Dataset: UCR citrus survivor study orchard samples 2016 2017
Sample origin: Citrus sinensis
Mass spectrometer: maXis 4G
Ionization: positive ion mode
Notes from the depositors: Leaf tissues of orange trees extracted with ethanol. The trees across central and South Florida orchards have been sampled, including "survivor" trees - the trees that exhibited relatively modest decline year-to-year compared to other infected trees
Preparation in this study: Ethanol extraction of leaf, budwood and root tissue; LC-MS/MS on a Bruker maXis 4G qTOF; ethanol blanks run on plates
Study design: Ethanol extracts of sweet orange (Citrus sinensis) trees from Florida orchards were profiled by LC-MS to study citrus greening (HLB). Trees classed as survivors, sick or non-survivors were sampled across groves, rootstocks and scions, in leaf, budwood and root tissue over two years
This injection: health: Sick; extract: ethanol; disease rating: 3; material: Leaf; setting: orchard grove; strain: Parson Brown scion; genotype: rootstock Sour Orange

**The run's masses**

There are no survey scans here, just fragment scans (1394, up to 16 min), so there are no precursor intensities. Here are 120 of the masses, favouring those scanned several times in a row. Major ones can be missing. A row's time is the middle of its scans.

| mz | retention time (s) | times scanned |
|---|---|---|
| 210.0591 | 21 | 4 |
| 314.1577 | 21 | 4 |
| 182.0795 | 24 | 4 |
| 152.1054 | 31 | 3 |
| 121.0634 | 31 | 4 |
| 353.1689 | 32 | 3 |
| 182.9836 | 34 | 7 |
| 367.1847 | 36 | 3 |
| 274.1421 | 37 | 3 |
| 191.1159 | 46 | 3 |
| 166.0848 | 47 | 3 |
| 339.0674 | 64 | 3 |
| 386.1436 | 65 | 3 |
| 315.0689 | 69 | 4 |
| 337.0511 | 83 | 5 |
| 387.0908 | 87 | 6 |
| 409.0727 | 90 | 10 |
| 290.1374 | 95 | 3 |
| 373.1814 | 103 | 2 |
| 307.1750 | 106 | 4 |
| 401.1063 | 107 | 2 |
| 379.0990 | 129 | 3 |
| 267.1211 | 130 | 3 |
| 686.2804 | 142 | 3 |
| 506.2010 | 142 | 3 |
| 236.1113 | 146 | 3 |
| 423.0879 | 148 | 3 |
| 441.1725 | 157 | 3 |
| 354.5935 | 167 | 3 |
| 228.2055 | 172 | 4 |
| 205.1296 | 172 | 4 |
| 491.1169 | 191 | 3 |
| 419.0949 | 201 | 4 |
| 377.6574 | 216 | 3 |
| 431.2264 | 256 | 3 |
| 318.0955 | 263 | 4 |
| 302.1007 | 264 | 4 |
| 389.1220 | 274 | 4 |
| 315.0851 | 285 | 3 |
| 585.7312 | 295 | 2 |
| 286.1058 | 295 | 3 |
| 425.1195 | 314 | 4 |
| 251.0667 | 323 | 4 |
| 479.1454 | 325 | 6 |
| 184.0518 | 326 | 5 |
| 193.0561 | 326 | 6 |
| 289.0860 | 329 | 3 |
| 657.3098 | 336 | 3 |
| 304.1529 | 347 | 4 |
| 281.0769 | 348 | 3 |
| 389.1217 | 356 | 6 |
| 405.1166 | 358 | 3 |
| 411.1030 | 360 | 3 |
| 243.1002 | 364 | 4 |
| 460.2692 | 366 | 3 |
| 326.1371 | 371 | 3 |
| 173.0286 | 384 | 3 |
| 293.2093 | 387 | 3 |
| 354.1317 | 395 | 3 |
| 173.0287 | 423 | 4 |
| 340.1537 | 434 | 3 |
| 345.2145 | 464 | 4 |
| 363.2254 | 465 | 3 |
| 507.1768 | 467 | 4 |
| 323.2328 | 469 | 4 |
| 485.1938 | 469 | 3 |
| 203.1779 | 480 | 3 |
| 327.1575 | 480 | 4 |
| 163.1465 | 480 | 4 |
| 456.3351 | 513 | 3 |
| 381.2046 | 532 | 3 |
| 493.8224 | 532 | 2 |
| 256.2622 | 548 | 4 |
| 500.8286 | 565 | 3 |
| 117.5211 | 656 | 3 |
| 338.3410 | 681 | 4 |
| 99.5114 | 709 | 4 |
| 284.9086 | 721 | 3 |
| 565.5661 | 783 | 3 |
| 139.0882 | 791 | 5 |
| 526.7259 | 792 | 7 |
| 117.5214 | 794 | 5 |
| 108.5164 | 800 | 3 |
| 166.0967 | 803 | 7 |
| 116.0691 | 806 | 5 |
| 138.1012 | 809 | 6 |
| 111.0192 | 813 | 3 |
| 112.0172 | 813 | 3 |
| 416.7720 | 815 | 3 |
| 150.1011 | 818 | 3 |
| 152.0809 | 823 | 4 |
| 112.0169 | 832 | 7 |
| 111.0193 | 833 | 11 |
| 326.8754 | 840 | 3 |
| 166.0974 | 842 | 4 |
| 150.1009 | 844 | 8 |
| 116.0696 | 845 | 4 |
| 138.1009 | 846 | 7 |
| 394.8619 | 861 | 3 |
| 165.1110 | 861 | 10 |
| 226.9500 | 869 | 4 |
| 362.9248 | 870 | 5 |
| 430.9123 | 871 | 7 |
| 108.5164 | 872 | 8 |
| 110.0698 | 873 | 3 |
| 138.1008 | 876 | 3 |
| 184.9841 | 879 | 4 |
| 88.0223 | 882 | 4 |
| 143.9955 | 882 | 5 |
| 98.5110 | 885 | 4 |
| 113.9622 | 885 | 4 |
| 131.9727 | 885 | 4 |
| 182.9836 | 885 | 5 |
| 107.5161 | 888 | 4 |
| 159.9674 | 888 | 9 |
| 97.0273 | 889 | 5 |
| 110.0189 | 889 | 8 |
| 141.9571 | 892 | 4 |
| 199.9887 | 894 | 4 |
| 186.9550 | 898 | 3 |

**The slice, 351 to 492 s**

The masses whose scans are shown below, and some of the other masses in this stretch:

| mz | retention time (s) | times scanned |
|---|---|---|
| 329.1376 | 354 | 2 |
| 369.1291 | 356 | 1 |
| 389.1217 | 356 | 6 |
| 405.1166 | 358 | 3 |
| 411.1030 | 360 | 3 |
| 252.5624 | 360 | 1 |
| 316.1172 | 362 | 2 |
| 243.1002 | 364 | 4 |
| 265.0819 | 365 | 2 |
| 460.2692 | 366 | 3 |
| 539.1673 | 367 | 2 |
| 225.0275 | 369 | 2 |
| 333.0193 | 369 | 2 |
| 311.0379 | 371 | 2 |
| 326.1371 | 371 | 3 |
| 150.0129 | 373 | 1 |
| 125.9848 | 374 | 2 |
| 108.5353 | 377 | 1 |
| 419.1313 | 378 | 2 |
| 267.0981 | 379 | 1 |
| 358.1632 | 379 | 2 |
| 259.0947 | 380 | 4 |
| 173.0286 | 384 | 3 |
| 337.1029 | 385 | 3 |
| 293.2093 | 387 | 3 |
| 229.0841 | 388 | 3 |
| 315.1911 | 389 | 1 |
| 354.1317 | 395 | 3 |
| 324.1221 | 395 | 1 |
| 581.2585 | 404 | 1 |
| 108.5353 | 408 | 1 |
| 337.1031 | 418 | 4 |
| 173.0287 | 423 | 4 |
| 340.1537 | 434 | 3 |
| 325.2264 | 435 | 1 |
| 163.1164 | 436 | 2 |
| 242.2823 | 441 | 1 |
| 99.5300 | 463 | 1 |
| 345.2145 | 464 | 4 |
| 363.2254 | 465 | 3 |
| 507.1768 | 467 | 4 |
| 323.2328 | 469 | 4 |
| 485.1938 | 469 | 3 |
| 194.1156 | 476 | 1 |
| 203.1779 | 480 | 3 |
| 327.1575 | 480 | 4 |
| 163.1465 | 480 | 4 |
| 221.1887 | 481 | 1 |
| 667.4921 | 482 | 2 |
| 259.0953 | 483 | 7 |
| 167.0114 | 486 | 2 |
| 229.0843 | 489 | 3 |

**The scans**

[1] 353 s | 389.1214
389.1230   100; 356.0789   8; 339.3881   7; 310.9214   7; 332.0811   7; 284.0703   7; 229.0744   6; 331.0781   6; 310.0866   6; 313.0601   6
Ion formula C20H21O8+; adduct and structure open. A better scan would help confirm this.

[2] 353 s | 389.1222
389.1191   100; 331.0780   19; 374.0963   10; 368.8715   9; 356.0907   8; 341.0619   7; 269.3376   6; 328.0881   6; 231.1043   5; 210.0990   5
Ion formula C20H21O8+; adduct and structure open. A better scan would help confirm this.

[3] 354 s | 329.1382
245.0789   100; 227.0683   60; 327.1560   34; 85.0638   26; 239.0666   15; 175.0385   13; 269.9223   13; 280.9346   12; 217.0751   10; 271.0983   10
Ion C19H21O5+, likely [M+H]+ of C19H20O5; structure open.
Possible structures (probability):
  CC(C)CC(=O)OC1C(O)c2c(ccc3ccc(=O)oc23)OC1(C)C as [M+H-H2O]+ (11%)
  CC1(C)Oc2ccc3ccc(=O)oc3c2C(O)C1OC1CCCCO1 as [M+H-H2O]+ (7%)
  CC1(C)C=CC(=O)c2c1ccc1c2C(OC2CCCCO2)OC1=O as [M+H]+ (3%)
  none of these (79%)
Assigned peaks:
  271.0983 = C16H15O4+ (loss of C3H6O)
  245.0789 = C14H13O4+ (loss of C5H8O)
  227.0683 = C14H11O3+
  175.0385 = C10H7O3+
  85.0638 = C5H9O+

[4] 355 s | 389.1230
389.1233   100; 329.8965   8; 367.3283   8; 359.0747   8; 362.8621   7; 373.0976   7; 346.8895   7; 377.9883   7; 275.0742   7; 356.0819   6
Ion formula C20H21O8+; adduct and structure open. A better scan would help confirm this.

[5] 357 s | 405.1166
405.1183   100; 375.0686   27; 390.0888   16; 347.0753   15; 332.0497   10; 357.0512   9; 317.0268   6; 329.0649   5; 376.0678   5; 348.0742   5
Ion C20H21O9+, likely [M+H]+ of C20H20O9; structure open. Class: Flavonoids.
Possible structures for C20H20O9 [M+H]+ (probability):
  5,4'-Dihydroxy-3,6,7,8,3'-pentamethoxyflavone, COc1cc(-c2oc3c(OC)c(OC)c(OC)c(O)c3c(=O)c2OC)ccc1O (14%)
  5,3'-dihydroxy-3,6,7,8,4'-pentamethoxyflavone, COc1ccc(-c2oc3c(OC)c(OC)c(OC)c(O)c3c(=O)c2OC)cc1O (13%)
  COc1cc(-c2oc3c(OC)c(OC)c(O)c(OC)c3c(=O)c2OC)ccc1O (4%)
  COc1ccc(-c2oc3c(OC)c(OC)c(O)c(O)c3c(=O)c2OC)cc1OC (4%)
  none of these (65%)
Assigned peaks:
  405.1183 = C20H21O9+ precursor
  375.0686 = C18H15O9+ (loss of C2H6)
  347.0753 = C17H15O8+ (loss of C3H6O)
  329.0649 = C17H13O7+ (loss of C3H8O2)
  317.0268 = C15H9O8+ (loss of C5H12O)

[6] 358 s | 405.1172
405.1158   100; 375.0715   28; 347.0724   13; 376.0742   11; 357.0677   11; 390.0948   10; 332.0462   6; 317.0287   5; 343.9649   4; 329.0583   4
Ion C20H21O9+, likely [M+H]+ of C20H20O9; structure open.

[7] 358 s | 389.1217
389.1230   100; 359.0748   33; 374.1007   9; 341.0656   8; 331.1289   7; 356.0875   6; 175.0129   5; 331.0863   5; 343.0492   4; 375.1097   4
Ion C20H21O8+, likely [M+H]+ of C20H20O8; structure open. Class: Flavonoids. A better scan would help confirm this.
Assigned peaks:
  389.1230 = C20H21O8+ precursor
  375.1097 = C19H19O8+ (loss of CH2)
  359.0748 = C18H15O8+ (loss of C2H6)
  341.0656 = C18H13O7+

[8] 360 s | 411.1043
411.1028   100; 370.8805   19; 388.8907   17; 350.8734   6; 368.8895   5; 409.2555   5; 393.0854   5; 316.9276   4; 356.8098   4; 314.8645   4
Appears at about the same time as scan 7, and the two masses fit one molecule, C20H20O8, as [M+H]+ there and [M+Na]+ here. That would make the ion C20H20NaO8+.

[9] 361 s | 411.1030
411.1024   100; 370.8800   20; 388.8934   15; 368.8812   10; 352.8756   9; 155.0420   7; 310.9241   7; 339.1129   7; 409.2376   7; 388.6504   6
Comes out with scan 7, and together they fit one molecule, C20H20O8, as [M+H]+ there and [M+Na]+ here. So this ion is probably C20H20NaO8+.

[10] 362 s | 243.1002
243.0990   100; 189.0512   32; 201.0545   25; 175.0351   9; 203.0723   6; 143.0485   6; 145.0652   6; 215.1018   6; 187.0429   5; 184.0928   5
Ion formula probably C15H15O3+.

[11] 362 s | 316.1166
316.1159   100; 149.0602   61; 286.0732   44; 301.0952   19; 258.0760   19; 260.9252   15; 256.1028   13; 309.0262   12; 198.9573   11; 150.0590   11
Ion formula C17H18NO5+; adduct and structure open. A better scan would help confirm this.

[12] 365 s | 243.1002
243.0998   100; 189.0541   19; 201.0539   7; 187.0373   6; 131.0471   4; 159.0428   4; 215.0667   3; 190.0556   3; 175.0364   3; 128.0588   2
Ion formula C15H15O3+; adduct and structure open. A better scan would help confirm this.
Possible structures (probability):
  Auraptenol, C=C(C)C(O)Cc1c(OC)ccc2ccc(=O)oc12 as [M+H-H2O]+ (19%)
  Meranzin, COc1ccc2ccc(=O)oc2c1CC(O)C(C)(C)O as [M+H-2H2O]+ (5%)
  none of these (76%)
Assigned peaks:
  243.0998 = C15H15O3+ precursor
  201.0539 = C12H9O3+ (loss of C3H6)
  189.0541 = C11H9O3+ (loss of C4H6)
  187.0373 = C11H7O3+ (loss of C4H8)
  159.0428 = C10H7O2+ (loss of C5H8O)

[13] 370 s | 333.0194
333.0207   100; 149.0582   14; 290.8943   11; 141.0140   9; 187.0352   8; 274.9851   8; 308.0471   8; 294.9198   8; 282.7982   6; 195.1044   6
Ion formula C14H9ClF2N2NaO2+; adduct and structure open. This ion alone may not settle the call.

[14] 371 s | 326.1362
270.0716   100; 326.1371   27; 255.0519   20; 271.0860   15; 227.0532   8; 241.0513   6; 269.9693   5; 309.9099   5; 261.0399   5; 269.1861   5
Ion formula probably C19H20NO4+. A better scan would help confirm this. Some main peaks are unassigned, so the spectrum may be mixed.

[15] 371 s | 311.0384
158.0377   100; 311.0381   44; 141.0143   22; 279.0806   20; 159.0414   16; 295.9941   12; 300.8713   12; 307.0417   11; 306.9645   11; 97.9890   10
Ion formula C14H10ClF2N2O2+; adduct and structure open.

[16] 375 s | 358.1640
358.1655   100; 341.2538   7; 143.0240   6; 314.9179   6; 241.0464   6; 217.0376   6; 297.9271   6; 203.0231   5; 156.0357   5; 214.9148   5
Ion formula probably C20H24NO5+. A better scan would help confirm this.

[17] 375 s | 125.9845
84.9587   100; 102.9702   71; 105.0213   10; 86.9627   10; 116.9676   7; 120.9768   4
Probably not a sample metabolite as such: calcium adduct ion, CaC3H4NO2+.

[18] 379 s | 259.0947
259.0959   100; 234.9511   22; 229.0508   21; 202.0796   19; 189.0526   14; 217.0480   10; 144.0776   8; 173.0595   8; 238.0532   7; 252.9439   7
Ion formula C15H15O4+; adduct and structure open. A better scan would help confirm this.

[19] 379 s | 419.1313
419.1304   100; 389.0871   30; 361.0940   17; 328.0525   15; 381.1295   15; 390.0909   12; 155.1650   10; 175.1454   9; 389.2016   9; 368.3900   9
Ion formula C21H23O9+; adduct and structure open. A better scan would help confirm this.

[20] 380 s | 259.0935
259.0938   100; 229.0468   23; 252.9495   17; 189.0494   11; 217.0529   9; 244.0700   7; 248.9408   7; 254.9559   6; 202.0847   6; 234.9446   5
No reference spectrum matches. Formula: undetermined.

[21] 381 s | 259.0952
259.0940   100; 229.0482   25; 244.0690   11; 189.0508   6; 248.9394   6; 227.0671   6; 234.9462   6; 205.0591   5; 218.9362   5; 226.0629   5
Ion formula C15H15O4+; adduct and structure open. A better scan would help confirm this.

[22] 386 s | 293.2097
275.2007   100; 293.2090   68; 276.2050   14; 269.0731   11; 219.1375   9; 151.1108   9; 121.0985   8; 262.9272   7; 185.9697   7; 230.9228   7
Ion C18H29O3+, likely [M+H]+ of C18H28O3; structure open. A better scan would help confirm this.
Assigned peaks:
  293.2090 = C18H29O3+ precursor
  275.2007 = C18H27O2+ (loss of H2O)
  219.1375 = C14H19O2+ (loss of C4H10O)
  151.1108 = C10H15O+

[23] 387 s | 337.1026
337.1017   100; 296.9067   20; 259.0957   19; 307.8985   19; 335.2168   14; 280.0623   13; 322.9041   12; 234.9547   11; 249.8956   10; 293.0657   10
Ion formula probably C18H18NaO5+. This ion alone may not settle the call.

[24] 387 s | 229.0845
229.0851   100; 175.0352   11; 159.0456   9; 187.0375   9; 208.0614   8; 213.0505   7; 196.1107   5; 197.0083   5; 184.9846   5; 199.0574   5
Ion formula C14H13O3+; adduct and structure open. A better scan would help confirm this.

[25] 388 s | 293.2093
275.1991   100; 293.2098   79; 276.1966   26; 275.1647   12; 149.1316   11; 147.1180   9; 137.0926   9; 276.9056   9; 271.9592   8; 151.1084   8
Ion formula probably C18H29O3+.
Assigned peaks:
  293.2098 = C18H29O3+ precursor
  275.1991 = C18H27O2+ (loss of H2O)
  149.1316 = C11H17+
  147.1180 = C11H15+

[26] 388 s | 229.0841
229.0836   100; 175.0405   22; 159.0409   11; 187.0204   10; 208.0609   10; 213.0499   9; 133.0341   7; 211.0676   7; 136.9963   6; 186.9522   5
Ion formula C14H13O3+; adduct and structure open. A better scan would help confirm this.

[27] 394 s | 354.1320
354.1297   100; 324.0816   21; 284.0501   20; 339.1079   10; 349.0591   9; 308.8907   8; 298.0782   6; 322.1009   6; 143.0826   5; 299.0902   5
Ion formula probably C20H20NO5+. A better scan would help confirm this.

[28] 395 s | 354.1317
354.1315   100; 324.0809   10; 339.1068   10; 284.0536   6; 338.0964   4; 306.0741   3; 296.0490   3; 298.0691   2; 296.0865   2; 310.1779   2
Ion formula C20H20NO5+; adduct and structure open. A better scan would help confirm this.

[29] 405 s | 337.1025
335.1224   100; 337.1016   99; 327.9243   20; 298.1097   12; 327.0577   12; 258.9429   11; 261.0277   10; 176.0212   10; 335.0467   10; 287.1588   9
Ion formula probably C18H18NaO5+. This ion alone may not settle the call.

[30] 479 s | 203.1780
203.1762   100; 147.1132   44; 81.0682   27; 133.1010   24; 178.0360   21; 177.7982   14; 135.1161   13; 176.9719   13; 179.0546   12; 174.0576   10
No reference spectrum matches. Formula: undetermined. Precursor loses C5H8 to 135.1161. Fragments with one fitting formula: 133.1010 C10H13+.

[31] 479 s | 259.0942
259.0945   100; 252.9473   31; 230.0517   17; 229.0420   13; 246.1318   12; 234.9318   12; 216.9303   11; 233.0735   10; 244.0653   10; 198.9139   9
Ion formula C15H15O4+; adduct and structure open. A better scan would help confirm this.

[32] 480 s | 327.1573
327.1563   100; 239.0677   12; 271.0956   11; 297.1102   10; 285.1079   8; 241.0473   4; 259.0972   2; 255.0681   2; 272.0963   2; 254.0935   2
Ion C20H23O4+, likely [M+H]+ of C20H22O4; structure open. A better scan would help confirm this.
Assigned peaks:
  327.1563 = C20H23O4+ precursor
  297.1102 = C18H17O4+ (loss of C2H6)
  271.0956 = C16H15O4+ (loss of C4H8)
  259.0972 = C15H15O4+ (loss of C5H8)
  241.0473 = C14H9O4+ (loss of C6H14)

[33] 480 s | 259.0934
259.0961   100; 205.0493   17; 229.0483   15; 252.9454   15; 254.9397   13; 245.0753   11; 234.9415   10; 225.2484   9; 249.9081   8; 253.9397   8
Ion formula probably C13H16NaO4+.

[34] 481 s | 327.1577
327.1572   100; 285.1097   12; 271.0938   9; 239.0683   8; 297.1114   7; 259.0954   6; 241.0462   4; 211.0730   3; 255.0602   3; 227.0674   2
Ion C20H23O4+, likely [M+H]+ of C20H22O4; structure open. A better scan would help confirm this.
Possible structures for C20H22O4 [M+H]+ (probability):
  Dentatin, C=CC(C)(C)c1c2c(c(OC)c3ccc(=O)oc13)C=CC(C)(C)O2 (22%)
  COc1cc(C=Cc2cc(O)c(CC=C(C)C)c(O)c2)ccc1O (8%)
  CC=CCc1c(C=Cc2ccc(O)c(OC)c2)cc(O)cc1OC (7%)
  none of these (63%)
Assigned peaks:
  327.1572 = C20H23O4+ precursor
  297.1114 = C18H17O4+ (loss of C2H6)
  285.1097 = C17H17O4+ (loss of C3H6)
  271.0938 = C16H15O4+ (loss of C4H8)
  259.0954 = C15H15O4+ (loss of C5H8)
  239.0683 = C15H11O3+ (loss of C5H12O)

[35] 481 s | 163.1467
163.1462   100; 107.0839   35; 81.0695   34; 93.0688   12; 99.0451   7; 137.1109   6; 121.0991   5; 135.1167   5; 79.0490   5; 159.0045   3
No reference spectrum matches. Candidate ion formulas, none certain: C12H19+ 0.57. Under C12H19+: assigned ions: 135.1167 C10H15+, 107.0839 C8H11+, 93.0688 C7H9+, 81.0695 C6H9+. Precursor loses C3H6 to 121.0991, C4H8 to 107.0839.

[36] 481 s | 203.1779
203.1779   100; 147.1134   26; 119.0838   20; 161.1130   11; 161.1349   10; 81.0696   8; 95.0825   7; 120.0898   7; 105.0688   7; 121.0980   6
Ion formula probably C15H23+. A better scan would help confirm this.

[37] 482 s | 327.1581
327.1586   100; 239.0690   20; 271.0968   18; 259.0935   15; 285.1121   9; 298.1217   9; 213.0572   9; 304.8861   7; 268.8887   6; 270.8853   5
Ion formula probably C20H23O4+.

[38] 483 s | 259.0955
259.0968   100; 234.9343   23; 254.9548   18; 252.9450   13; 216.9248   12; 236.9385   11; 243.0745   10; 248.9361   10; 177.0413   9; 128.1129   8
Ion formula C15H15O4+; adduct and structure open. A better scan would help confirm this.

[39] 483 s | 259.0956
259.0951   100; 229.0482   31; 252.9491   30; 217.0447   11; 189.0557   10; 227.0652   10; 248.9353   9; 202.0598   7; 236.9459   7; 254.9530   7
Ion formula probably C15H15O4+.

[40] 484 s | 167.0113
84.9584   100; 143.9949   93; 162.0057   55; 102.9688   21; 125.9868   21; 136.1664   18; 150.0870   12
Probably not a sample metabolite as such: calcium adduct ion, CaC5H7N2O2+.

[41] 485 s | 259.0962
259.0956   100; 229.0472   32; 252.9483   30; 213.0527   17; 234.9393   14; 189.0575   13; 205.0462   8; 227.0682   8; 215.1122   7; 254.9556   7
Ion formula C15H15O4+; adduct and structure open.

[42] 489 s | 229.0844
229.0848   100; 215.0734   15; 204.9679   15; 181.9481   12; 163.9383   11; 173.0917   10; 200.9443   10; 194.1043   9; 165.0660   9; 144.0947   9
Ion formula C14H13O3+; adduct and structure open. A better scan would help confirm this.

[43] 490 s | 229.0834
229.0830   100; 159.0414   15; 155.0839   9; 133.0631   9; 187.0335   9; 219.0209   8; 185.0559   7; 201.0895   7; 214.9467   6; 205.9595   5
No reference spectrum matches. Formula: undetermined. Precursor loses CO to 201.0895, C2H2O3 to 155.0839.

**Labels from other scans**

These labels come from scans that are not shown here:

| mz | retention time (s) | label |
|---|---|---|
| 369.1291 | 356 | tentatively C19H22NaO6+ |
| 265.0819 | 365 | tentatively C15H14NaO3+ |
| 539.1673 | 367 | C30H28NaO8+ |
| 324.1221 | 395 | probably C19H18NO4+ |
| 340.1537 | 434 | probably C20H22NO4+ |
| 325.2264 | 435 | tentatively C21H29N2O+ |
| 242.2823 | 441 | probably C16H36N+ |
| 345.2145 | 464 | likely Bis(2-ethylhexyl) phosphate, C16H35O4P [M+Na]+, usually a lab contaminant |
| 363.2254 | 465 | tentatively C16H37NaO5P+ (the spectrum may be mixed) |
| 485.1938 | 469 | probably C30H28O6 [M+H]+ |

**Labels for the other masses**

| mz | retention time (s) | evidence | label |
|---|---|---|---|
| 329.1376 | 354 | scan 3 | probably C19H20O5 [M+H]+ |
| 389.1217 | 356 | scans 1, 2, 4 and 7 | probably C20H20O8 [M+H]+ |
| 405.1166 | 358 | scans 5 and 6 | probably C20H20O9 [M+H]+ |
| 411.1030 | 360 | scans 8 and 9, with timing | probably [M+Na]+ of the molecule that gives 389.1217 (C20H20O8) |
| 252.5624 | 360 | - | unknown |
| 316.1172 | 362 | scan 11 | probably C17H18NO5+ |
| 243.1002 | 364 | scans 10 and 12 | tentatively C15H15O3+ |
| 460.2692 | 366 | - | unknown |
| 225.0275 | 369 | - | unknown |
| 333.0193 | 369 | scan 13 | probably C14H9ClF2N2NaO2+ |
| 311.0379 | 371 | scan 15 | probably C14H10ClF2N2O2+ |
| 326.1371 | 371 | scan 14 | tentatively C19H20NO4+ (the spectrum may be mixed) |
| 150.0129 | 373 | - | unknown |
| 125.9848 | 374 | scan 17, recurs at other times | probably a calcium adduct ion (perhaps background, or a peak's tail) |
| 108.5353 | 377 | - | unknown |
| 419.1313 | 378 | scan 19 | probably C21H23O9+ |
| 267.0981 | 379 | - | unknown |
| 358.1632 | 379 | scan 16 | tentatively C20H24NO5+ |
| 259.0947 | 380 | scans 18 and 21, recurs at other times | probably C15H15O4+ (perhaps background, or a peak's tail) |
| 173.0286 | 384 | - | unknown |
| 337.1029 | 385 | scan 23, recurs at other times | tentatively C18H18NaO5+ (perhaps background, or a peak's tail) |
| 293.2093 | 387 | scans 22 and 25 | probably C18H28O3 [M+H]+ |
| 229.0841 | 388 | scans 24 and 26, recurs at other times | probably C14H13O3+ (perhaps background, or a peak's tail) |
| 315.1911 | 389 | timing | probably [M+Na]+ of the molecule that gives 293.2093 (C18H28O3) |
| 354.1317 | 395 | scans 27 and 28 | tentatively C20H20NO5+ |
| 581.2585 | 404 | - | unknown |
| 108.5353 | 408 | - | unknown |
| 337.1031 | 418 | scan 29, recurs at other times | tentatively C18H18NaO5+ (perhaps background, or a peak's tail) |
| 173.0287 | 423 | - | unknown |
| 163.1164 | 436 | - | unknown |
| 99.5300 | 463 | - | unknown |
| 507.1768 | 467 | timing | probably [M+Na]+ of the molecule that gives 485.1938 (C30H28O6) |
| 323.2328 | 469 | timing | probably [M+H]+ of the molecule that gives 345.2145 (likely Bis(2-ethylhexyl) phosphate), usually a lab contaminant |
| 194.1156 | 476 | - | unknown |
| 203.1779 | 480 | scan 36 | tentatively C15H23+ |
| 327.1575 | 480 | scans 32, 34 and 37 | probably C20H22O4 [M+H]+ |
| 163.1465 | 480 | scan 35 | unknown |
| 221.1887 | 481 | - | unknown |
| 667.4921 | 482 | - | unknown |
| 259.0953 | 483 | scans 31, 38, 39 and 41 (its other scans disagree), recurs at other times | probably C15H15O4+ (perhaps background, or a peak's tail) |
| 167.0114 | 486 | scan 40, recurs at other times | probably a calcium adduct ion (perhaps background, or a peak's tail) |
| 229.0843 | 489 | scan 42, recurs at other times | probably C14H13O3+ (perhaps background, or a peak's tail) |

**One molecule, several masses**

- At 356 s, 2 masses probably come from one molecule, C20H20O8: 389.1217 [M+H]+ and 411.1030 [M+Na]+.
- At 387 s, 2 masses probably come from one molecule, C18H28O3: 293.2093 [M+H]+ and 315.1911 [M+Na]+.
- At 464 s, 2 masses probably come from one molecule, likely Bis(2-ethylhexyl) phosphate (C16H35O4P), usually a lab contaminant: 345.2145 [M+Na]+ and 323.2328 [M+H]+.
- At 469 s, 2 masses probably come from one molecule, C30H28O6: 485.1938 [M+H]+ and 507.1768 [M+Na]+.